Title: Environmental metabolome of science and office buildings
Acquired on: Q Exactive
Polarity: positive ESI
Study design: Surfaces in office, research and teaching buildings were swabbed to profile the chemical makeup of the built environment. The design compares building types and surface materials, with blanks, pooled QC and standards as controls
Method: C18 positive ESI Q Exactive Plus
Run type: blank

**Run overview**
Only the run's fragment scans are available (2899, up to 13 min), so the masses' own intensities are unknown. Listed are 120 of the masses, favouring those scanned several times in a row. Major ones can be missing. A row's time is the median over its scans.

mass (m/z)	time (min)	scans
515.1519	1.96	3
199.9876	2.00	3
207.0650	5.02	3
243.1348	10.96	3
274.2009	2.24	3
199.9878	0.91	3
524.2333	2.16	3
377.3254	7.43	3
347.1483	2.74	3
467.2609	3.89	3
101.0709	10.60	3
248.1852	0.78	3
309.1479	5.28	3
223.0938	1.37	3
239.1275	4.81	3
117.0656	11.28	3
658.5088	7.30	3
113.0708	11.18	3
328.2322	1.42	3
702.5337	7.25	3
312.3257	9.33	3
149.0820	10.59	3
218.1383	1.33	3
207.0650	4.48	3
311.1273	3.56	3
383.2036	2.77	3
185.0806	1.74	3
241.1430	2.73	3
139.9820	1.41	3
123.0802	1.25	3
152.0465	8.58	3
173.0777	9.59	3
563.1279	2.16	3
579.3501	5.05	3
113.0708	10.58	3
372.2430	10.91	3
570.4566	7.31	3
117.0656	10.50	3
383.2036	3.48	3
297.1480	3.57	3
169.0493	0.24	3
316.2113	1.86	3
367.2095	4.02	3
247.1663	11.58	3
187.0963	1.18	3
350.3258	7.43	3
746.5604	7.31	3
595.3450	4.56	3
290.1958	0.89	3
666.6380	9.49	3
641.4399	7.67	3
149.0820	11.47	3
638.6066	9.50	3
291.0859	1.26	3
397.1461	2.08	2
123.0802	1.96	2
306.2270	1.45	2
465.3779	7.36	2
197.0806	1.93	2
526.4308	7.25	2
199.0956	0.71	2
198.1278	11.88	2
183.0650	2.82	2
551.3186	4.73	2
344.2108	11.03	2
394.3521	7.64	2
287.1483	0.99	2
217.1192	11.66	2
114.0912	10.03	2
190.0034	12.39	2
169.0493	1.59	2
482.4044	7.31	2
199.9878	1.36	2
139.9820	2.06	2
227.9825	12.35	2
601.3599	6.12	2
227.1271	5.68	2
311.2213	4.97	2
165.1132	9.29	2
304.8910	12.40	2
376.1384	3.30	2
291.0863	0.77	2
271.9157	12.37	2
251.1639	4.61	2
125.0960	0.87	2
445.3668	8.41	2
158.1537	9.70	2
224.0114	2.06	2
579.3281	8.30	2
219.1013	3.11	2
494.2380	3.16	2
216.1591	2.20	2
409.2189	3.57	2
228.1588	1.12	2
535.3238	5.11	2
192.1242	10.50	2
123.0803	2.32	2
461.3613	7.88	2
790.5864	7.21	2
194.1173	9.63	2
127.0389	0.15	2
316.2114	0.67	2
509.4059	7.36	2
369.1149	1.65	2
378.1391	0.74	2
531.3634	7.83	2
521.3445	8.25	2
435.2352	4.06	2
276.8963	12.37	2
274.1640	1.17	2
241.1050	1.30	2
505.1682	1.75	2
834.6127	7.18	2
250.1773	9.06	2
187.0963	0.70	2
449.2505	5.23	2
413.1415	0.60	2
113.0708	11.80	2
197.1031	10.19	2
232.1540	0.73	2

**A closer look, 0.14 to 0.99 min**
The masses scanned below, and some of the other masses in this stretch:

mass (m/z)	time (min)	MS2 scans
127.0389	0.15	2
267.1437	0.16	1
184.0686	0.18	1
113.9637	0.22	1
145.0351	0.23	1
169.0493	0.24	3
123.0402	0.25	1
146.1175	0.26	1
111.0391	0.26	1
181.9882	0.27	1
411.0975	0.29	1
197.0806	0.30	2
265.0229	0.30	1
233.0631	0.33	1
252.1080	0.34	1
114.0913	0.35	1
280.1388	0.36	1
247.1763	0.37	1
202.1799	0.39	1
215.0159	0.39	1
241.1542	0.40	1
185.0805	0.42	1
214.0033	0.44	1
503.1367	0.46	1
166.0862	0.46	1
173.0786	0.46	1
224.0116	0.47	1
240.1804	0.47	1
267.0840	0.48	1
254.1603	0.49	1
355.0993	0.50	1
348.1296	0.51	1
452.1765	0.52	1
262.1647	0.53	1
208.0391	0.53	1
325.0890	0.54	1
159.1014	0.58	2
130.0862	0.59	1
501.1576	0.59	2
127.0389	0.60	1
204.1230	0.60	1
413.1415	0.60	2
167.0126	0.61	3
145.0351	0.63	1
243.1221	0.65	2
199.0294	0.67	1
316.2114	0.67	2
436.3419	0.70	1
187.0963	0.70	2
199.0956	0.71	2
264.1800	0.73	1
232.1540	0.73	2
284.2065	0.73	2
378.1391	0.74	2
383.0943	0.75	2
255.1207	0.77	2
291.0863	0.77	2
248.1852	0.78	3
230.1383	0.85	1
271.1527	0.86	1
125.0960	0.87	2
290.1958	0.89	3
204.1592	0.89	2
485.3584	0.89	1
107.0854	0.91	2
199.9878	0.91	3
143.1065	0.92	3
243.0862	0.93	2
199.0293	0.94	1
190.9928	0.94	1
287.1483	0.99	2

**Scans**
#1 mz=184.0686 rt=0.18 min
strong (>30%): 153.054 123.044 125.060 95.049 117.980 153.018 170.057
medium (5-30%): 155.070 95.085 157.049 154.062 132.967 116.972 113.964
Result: Best ion formula, uncertain: C9H11O4+. The selected precursor is its M+1 isotope peak.

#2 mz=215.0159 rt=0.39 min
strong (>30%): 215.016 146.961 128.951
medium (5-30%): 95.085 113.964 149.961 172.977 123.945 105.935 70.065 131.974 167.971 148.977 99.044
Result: Reads as inorganic or metal-containing ion.

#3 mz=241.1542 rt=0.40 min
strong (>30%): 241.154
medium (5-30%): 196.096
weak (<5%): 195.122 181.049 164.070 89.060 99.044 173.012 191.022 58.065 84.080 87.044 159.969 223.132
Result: Ion C12H21N2O3+, likely [M+NH4]+ of C12H17NO3; structure open.
Peak assignments:
- 58.065 C3H8N+
- 84.080 C5H10N+
- 87.044 C4H7O2+
- 99.044 C5H7O2+
- 164.070 C9H10NO2+
- 196.096 C10H14NO3+ loss of C2H7N
- 241.154 precursor

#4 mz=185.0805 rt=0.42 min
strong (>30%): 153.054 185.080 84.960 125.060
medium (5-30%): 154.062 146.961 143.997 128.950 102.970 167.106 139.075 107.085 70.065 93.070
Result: Neutral losses: CH4O to 153.054, CH2O2 to 139.075, C2H4O2 to 125.060. Low-mass fragments fit 153.054 C8H9O3+, 139.075 C8H11O2+, 125.060 C7H9O2+, 107.085 C8H11+, 93.070 C7H9+. Formula: undetermined. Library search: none.

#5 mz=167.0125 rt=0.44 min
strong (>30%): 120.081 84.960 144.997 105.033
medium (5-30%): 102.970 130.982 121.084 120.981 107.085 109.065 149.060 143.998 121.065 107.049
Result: Reads as inorganic or metal-containing ion. This scan alone may not settle the call.

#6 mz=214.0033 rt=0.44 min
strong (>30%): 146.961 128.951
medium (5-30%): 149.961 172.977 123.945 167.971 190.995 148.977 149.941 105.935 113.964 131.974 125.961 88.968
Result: Reads as inorganic or metal-containing ion.

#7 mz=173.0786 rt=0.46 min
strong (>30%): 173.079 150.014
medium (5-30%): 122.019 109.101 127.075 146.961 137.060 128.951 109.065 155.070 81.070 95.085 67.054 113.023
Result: Low-mass fragments fit 113.023 C5H5O3+. Formula: undetermined. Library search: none.

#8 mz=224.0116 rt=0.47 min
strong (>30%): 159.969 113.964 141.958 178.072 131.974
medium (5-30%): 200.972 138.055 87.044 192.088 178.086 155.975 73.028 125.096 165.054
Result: Probably not a sample metabolite as such: iron adduct ion, FeC7H10N3O2+.

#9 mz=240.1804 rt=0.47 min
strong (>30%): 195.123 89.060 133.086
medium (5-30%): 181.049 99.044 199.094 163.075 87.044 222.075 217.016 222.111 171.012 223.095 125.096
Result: Ion C10H26NO5+, likely [M+NH4]+ of C10H22O5; structure open. This scan alone may not settle the call.
Peak assignments:
- 87.044 C4H7O2+
- 89.060 C4H9O2+
- 99.044 C5H7O2+
- 125.096 C8H13O+
- 195.123 C8H19O5+ loss of C2H7N
Structure candidates for C10H22O5 [M+NH4]+, most likely first:
- 3,6,9,12-Tetraoxatetradecan-1-ol, CCOCCOCCOCCOCCO, p=0.39
- not listed, p=0.61

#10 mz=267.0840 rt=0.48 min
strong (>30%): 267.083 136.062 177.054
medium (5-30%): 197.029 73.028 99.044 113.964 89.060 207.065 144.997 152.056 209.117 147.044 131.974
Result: Low-mass fragments fit 136.062 C5H6N5+, 99.044 C5H7O2+, 89.060 C4H9O2+, 73.028 C3H5O2+. Formula: undetermined. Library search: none.

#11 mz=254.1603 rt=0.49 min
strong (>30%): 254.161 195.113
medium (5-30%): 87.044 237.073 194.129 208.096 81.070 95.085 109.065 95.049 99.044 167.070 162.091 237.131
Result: Composition C10H24NO6+; not identified further. This scan alone may not settle the call.

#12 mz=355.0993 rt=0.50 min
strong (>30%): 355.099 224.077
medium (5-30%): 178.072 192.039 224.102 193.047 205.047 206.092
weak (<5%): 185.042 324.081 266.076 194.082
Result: Composition C14H20NaO9+; not identified further.

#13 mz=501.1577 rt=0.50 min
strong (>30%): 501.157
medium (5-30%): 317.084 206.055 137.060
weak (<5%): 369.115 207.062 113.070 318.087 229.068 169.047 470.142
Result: Tentatively COc1cc(OC)c(OC2OC(COC3OCC(O)(CO)C3O)C(O)C(O)C2O)c(OC)c1 or a related isomer (C20H30O13, [M+Na]+). Likely class: Organooxygen compounds.
Peak assignments:
- 137.060 C8H9O2+
- 169.047 C6H10NaO4+
- 206.055 C9H11NaO4+•
- 207.062 C9H12NaO4+
- 229.068 C8H14NaO6+
- 317.084 C11H18NaO9+
- 369.115 C15H22NaO9+
- 501.157 precursor

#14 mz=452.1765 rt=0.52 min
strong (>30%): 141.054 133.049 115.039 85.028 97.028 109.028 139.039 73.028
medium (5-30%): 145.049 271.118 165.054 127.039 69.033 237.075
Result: Tentatively COc1cc(OC2OC(COC3OCC(O)(CO)C3O)C(O)C(O)C2O)ccc1O or a related isomer (C18H26O12, [M+NH4]+).
Peak assignments:
- 69.033 C4H5O+
- 73.028 C3H5O2+
- 85.028 C4H5O2+
- 97.028 C5H5O2+
- 109.028 C6H5O2+
- 115.039 C5H7O3+
- 127.039 C6H7O3+
- 133.049 C5H9O4+
- 139.039 C7H7O3+
- 141.054 C7H9O3+
- 145.049 C6H9O4+
- 165.054 C9H9O3+
- 237.075 C12H13O5+

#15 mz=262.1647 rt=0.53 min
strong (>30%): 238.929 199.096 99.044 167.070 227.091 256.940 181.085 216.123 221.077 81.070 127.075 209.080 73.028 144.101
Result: Best ion formula, uncertain: C12H24NO5+. This scan alone may not settle the call.
Peak assignments:
- 73.028 C3H5O2+
- 81.070 C6H9+
- 99.044 C5H7O2+
- 127.075 C7H11O2+
- 144.101 C7H14NO2+
- 167.070 C9H11O3+
- 181.085 C10H13O3+
- 199.096 C10H15O4+
- 216.123 C10H18NO4+ loss of C2H6O

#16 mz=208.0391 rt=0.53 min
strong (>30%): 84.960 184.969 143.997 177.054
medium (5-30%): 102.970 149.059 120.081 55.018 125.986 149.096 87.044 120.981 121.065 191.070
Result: Low-mass fragments fit 87.044 C4H7O2+, 55.018 C3H3O+. Formula: undetermined. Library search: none.

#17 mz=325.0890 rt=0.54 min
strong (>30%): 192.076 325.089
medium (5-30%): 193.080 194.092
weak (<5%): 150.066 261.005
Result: Composition C13H18NaO8+; not identified further. This ion alone may not settle the call.

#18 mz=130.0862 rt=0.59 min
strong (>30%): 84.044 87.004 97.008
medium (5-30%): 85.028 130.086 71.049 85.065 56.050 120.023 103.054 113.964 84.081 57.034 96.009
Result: Composition C6H12NO2+; not identified further.
Peak assignments:
- 56.050 C3H6N+ loss of C3H6O2
- 57.034 C3H5O+ loss of C3H7NO
- 71.049 C4H7O+ loss of C2H5NO
- 84.044 C4H6NO+ loss of C2H6O
- 84.081 C5H10N+ loss of CH2O2
- 85.028 C4H5O2+ loss of C2H7N
- 85.065 C5H9O+ loss of CH3NO
- 130.086 precursor

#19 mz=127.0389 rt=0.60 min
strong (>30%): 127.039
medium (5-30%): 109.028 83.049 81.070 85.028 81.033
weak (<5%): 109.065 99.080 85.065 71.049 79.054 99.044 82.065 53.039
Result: Composition C6H7O3+; not identified further.
Peak assignments:
- 53.039 C4H5+ loss of C2H2O3
- 71.049 C4H7O+ loss of C2O2
- 81.033 C5H5O+ loss of CH2O2
- 83.049 C5H7O+ loss of CO2
- 85.028 C4H5O2+ loss of C2H2O
- 99.044 C5H7O2+ loss of CO
- 109.028 C6H5O2+ loss of H2O
- 127.039 precursor

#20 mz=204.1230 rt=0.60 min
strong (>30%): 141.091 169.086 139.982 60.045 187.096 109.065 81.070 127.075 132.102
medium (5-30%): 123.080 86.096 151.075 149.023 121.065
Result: Composition C9H18NO4+; not identified further.
Peak assignments:
- 81.070 C6H9+
- 109.065 C7H9O+
- 121.065 C8H9O+
- 123.080 C8H11O+
- 127.075 C7H11O2+ loss of C2H7NO2
- 141.091 C8H13O2+ loss of CH5NO2
- 151.075 C9H11O2+ loss of 2 H2O + NH3
- 169.086 C9H13O3+ loss of H2O + NH3
- 187.096 C9H15O4+ loss of NH3

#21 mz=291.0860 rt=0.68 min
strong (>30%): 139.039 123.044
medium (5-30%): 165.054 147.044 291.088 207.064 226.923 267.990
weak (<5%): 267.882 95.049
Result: Putatively epicatechin (C15H14O6, [M+H]+): Oc1cc(O)c2c(c1)OC(c1ccc(O)c(O)c1)C(O)C2 Could also be 3`,4,4`,5,7-Pentahydroxyflavan (Oc1cc(O)c2c(c1)OC(c1ccc(O)c(O)c1)CC2O).
Peak assignments:
- 95.049 C6H7O+
- 123.044 C7H7O2+
- 139.039 C7H7O3+
- 147.044 C9H7O2+
- 165.054 C9H9O3+
- 207.064 C11H11O4+ loss of C4H4O2
- 291.088 precursor

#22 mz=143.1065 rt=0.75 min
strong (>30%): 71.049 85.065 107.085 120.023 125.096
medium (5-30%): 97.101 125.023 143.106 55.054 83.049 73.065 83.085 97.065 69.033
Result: Composition C8H15O2+; not identified further.
Peak assignments:
- 55.054 C4H7+ loss of C4H8O2
- 69.033 C4H5O+ loss of C4H10O
- 71.049 C4H7O+ loss of C4H8O
- 73.065 C4H9O+ loss of C4H6O
- 83.049 C5H7O+ loss of C3H8O
- 83.085 C6H11+ loss of C2H4O2
- 85.065 C5H9O+ loss of C3H6O
- 97.065 C6H9O+ loss of C2H6O
- 97.101 C7H13+ loss of CH2O2
- 107.085 C8H11+ loss of 2 H2O
- 125.096 C8H13O+ loss of H2O
- 143.106 precursor

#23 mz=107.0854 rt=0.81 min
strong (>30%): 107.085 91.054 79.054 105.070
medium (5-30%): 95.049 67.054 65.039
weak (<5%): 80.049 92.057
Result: Composition C8H11+; not identified further. Possibly formed in the source.
Peak assignments:
- 65.039 C5H5+ loss of C3H6
- 67.054 C5H7+ loss of C3H4
- 79.054 C6H7+ loss of C2H4
- 91.054 C7H7+ loss of CH4
- 107.085 precursor

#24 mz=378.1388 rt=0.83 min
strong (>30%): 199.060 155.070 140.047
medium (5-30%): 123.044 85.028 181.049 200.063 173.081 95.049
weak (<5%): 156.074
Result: [M+NH4]+ of C15H20O10: Glucosyringic acid, COc1cc(C(=O)O)cc(OC)c1OC1OC(CO)C(O)C(O)C1O, or an isomer much like it. Likely class: Tannins.
Peak assignments:
- 85.028 C4H5O2+
- 95.049 C6H7O+
- 123.044 C7H7O2+
- 140.047 C7H8O3+•
- 155.070 C8H11O3+
- 173.081 C8H13O4+
- 181.049 C9H9O4+
- 199.060 C9H11O5+
Structure candidates for C15H20O10 [M+NH4]+, most likely first:
- Glucosyringic acid, COc1cc(C(=O)O)cc(OC)c1OC1OC(CO)C(O)C(O)C1O, p=0.40
- Benzoic acid + 1O, 2MeO, O-Hex, COc1cc(C(=O)OC2OC(CO)C(O)C(O)C2O)cc(OC)c1O, p=0.12
- not listed, p=0.48

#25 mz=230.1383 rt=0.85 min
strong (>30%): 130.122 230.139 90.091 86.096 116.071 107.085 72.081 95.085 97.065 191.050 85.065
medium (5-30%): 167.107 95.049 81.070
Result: Composition C11H20NO4+; not identified further.
Peak assignments:
- 81.070 C6H9+
- 85.065 C5H9O+
- 95.049 C6H7O+
- 95.085 C7H11+
- 97.065 C6H9O+
- 107.085 C8H11+
- 167.107 C10H15O2+ loss of CH5NO2
- 230.139 precursor

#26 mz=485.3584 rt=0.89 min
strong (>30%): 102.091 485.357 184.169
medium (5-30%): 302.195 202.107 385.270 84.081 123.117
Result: Ion C26H49N2O6+, likely [M+H]+ of C26H48N2O6; structure open. Likely class: Piperidines.
Peak assignments:
- 84.081 C5H10N+
- 102.091 C5H12NO+
- 123.117 C9H15+
- 184.169 C11H22NO+
- 202.107 C9H16NO4+
- 302.195 C15H28NO5+
- 385.270 C20H37N2O5+
- 485.357 precursor
Structure candidates for C26H48N2O6 [M+H]+, most likely first:
- CC1(C)CC(OC(=O)CCC(=O)OC2CC(C)(C)N(CCO)C(C)(C)C2)CC(C)(C)N1CCO, p=0.49
- CCON1C(C)(C)CC(OC(=O)CCC(=O)OC2CC(C)(C)N(OCC)C(C)(C)C2)CC1(C)C, p=0.05
- not listed, p=0.46

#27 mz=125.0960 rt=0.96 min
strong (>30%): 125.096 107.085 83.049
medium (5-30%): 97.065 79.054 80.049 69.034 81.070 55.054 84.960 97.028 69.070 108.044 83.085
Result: Composition C8H13O+; not identified further. Possibly formed in the source.
Peak assignments:
- 55.054 C4H7+ loss of C4H6O
- 69.034 C4H5O+ loss of C4H8
- 69.070 C5H9+ loss of C3H4O
- 79.054 C6H7+ loss of C2H6O
- 81.070 C6H9+ loss of C2H4O
- 83.049 C5H7O+ loss of C3H6
- 83.085 C6H11+ loss of C2H2O
- 97.065 C6H9O+ loss of C2H4
- 107.085 C8H11+ loss of H2O
- 125.096 precursor

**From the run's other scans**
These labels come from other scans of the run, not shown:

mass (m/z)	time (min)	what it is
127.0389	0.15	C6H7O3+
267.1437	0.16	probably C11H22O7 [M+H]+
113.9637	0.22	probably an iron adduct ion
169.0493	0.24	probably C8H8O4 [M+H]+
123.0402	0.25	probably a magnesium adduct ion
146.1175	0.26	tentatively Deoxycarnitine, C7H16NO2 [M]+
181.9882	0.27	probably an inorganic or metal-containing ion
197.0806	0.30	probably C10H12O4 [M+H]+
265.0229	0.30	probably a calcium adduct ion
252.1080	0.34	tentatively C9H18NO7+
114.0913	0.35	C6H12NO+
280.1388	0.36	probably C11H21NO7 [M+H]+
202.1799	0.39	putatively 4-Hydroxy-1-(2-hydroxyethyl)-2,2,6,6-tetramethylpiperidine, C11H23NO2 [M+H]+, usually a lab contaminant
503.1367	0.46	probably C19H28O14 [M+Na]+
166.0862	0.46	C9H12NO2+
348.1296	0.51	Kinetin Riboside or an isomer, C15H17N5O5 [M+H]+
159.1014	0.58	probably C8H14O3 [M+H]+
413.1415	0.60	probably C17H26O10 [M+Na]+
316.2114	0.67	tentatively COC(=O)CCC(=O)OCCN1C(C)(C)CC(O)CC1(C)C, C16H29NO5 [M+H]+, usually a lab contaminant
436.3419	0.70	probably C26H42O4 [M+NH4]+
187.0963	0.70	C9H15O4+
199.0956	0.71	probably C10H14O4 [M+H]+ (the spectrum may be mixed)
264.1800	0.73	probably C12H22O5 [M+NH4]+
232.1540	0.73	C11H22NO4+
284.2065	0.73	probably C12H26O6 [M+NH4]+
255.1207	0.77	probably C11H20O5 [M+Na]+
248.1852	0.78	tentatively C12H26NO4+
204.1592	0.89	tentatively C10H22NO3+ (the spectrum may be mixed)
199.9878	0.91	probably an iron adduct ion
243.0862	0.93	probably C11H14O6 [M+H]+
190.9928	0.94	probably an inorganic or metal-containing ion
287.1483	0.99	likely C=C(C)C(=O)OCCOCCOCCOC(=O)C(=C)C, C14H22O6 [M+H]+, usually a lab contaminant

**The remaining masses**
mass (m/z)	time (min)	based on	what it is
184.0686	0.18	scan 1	perhaps an isotope peak of C9H11O4+
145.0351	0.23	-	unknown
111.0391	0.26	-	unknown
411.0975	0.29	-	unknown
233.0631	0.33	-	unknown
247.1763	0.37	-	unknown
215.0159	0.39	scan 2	probably an inorganic or metal-containing ion
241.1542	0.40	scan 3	probably C12H17NO3 [M+NH4]+
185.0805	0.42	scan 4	unknown
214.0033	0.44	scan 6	probably an inorganic or metal-containing ion
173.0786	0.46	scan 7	unknown
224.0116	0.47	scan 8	probably an iron adduct ion
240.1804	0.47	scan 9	probably C10H22O5 [M+NH4]+
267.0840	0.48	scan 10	unknown
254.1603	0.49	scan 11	probably C10H24NO6+
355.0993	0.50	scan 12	probably C14H20NaO9+
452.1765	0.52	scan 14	tentatively COc1cc(OC2OC(COC3OCC(O)(CO)C3O)C(O)C(O)C2O)ccc1O or an isomer, C18H26O12 [M+NH4]+
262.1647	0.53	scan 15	tentatively C12H24NO5+
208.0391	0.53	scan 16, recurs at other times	unknown (perhaps background, or a peak's tail)
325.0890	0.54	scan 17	probably C13H18NaO8+
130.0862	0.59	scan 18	C6H12NO2+
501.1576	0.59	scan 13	tentatively COc1cc(OC)c(OC2OC(COC3OCC(O)(CO)C3O)C(O)C(O)C2O)c(OC)c1 or an isomer, C20H30O13 [M+Na]+
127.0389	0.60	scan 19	C6H7O3+
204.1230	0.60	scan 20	C9H18NO4+
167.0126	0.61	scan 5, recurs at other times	probably an inorganic or metal-containing ion (perhaps background, or a peak's tail)
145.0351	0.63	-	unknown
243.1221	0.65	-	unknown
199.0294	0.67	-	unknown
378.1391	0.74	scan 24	Glucosyringic acid or an isomer, C15H20O10 [M+NH4]+
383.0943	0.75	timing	probably [M+Na]+ of the molecule that gives 378.1391 (Glucosyringic acid or an isomer)
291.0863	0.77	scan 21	putatively epicatechin or an isomer, C15H14O6 [M+H]+
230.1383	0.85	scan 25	C11H20NO4+
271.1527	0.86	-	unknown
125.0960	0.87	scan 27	C8H13O+
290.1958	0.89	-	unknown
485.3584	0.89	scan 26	probably C26H48N2O6 [M+H]+
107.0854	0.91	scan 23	C8H11+
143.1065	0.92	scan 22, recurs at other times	C8H15O2+ (perhaps background, or a peak's tail)
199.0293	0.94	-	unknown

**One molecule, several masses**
- At 0.74 min, 2 masses probably come from one molecule, Glucosyringic acid or an isomer (C15H20O10): 378.1391 [M+NH4]+ and 383.0943 [M+Na]+.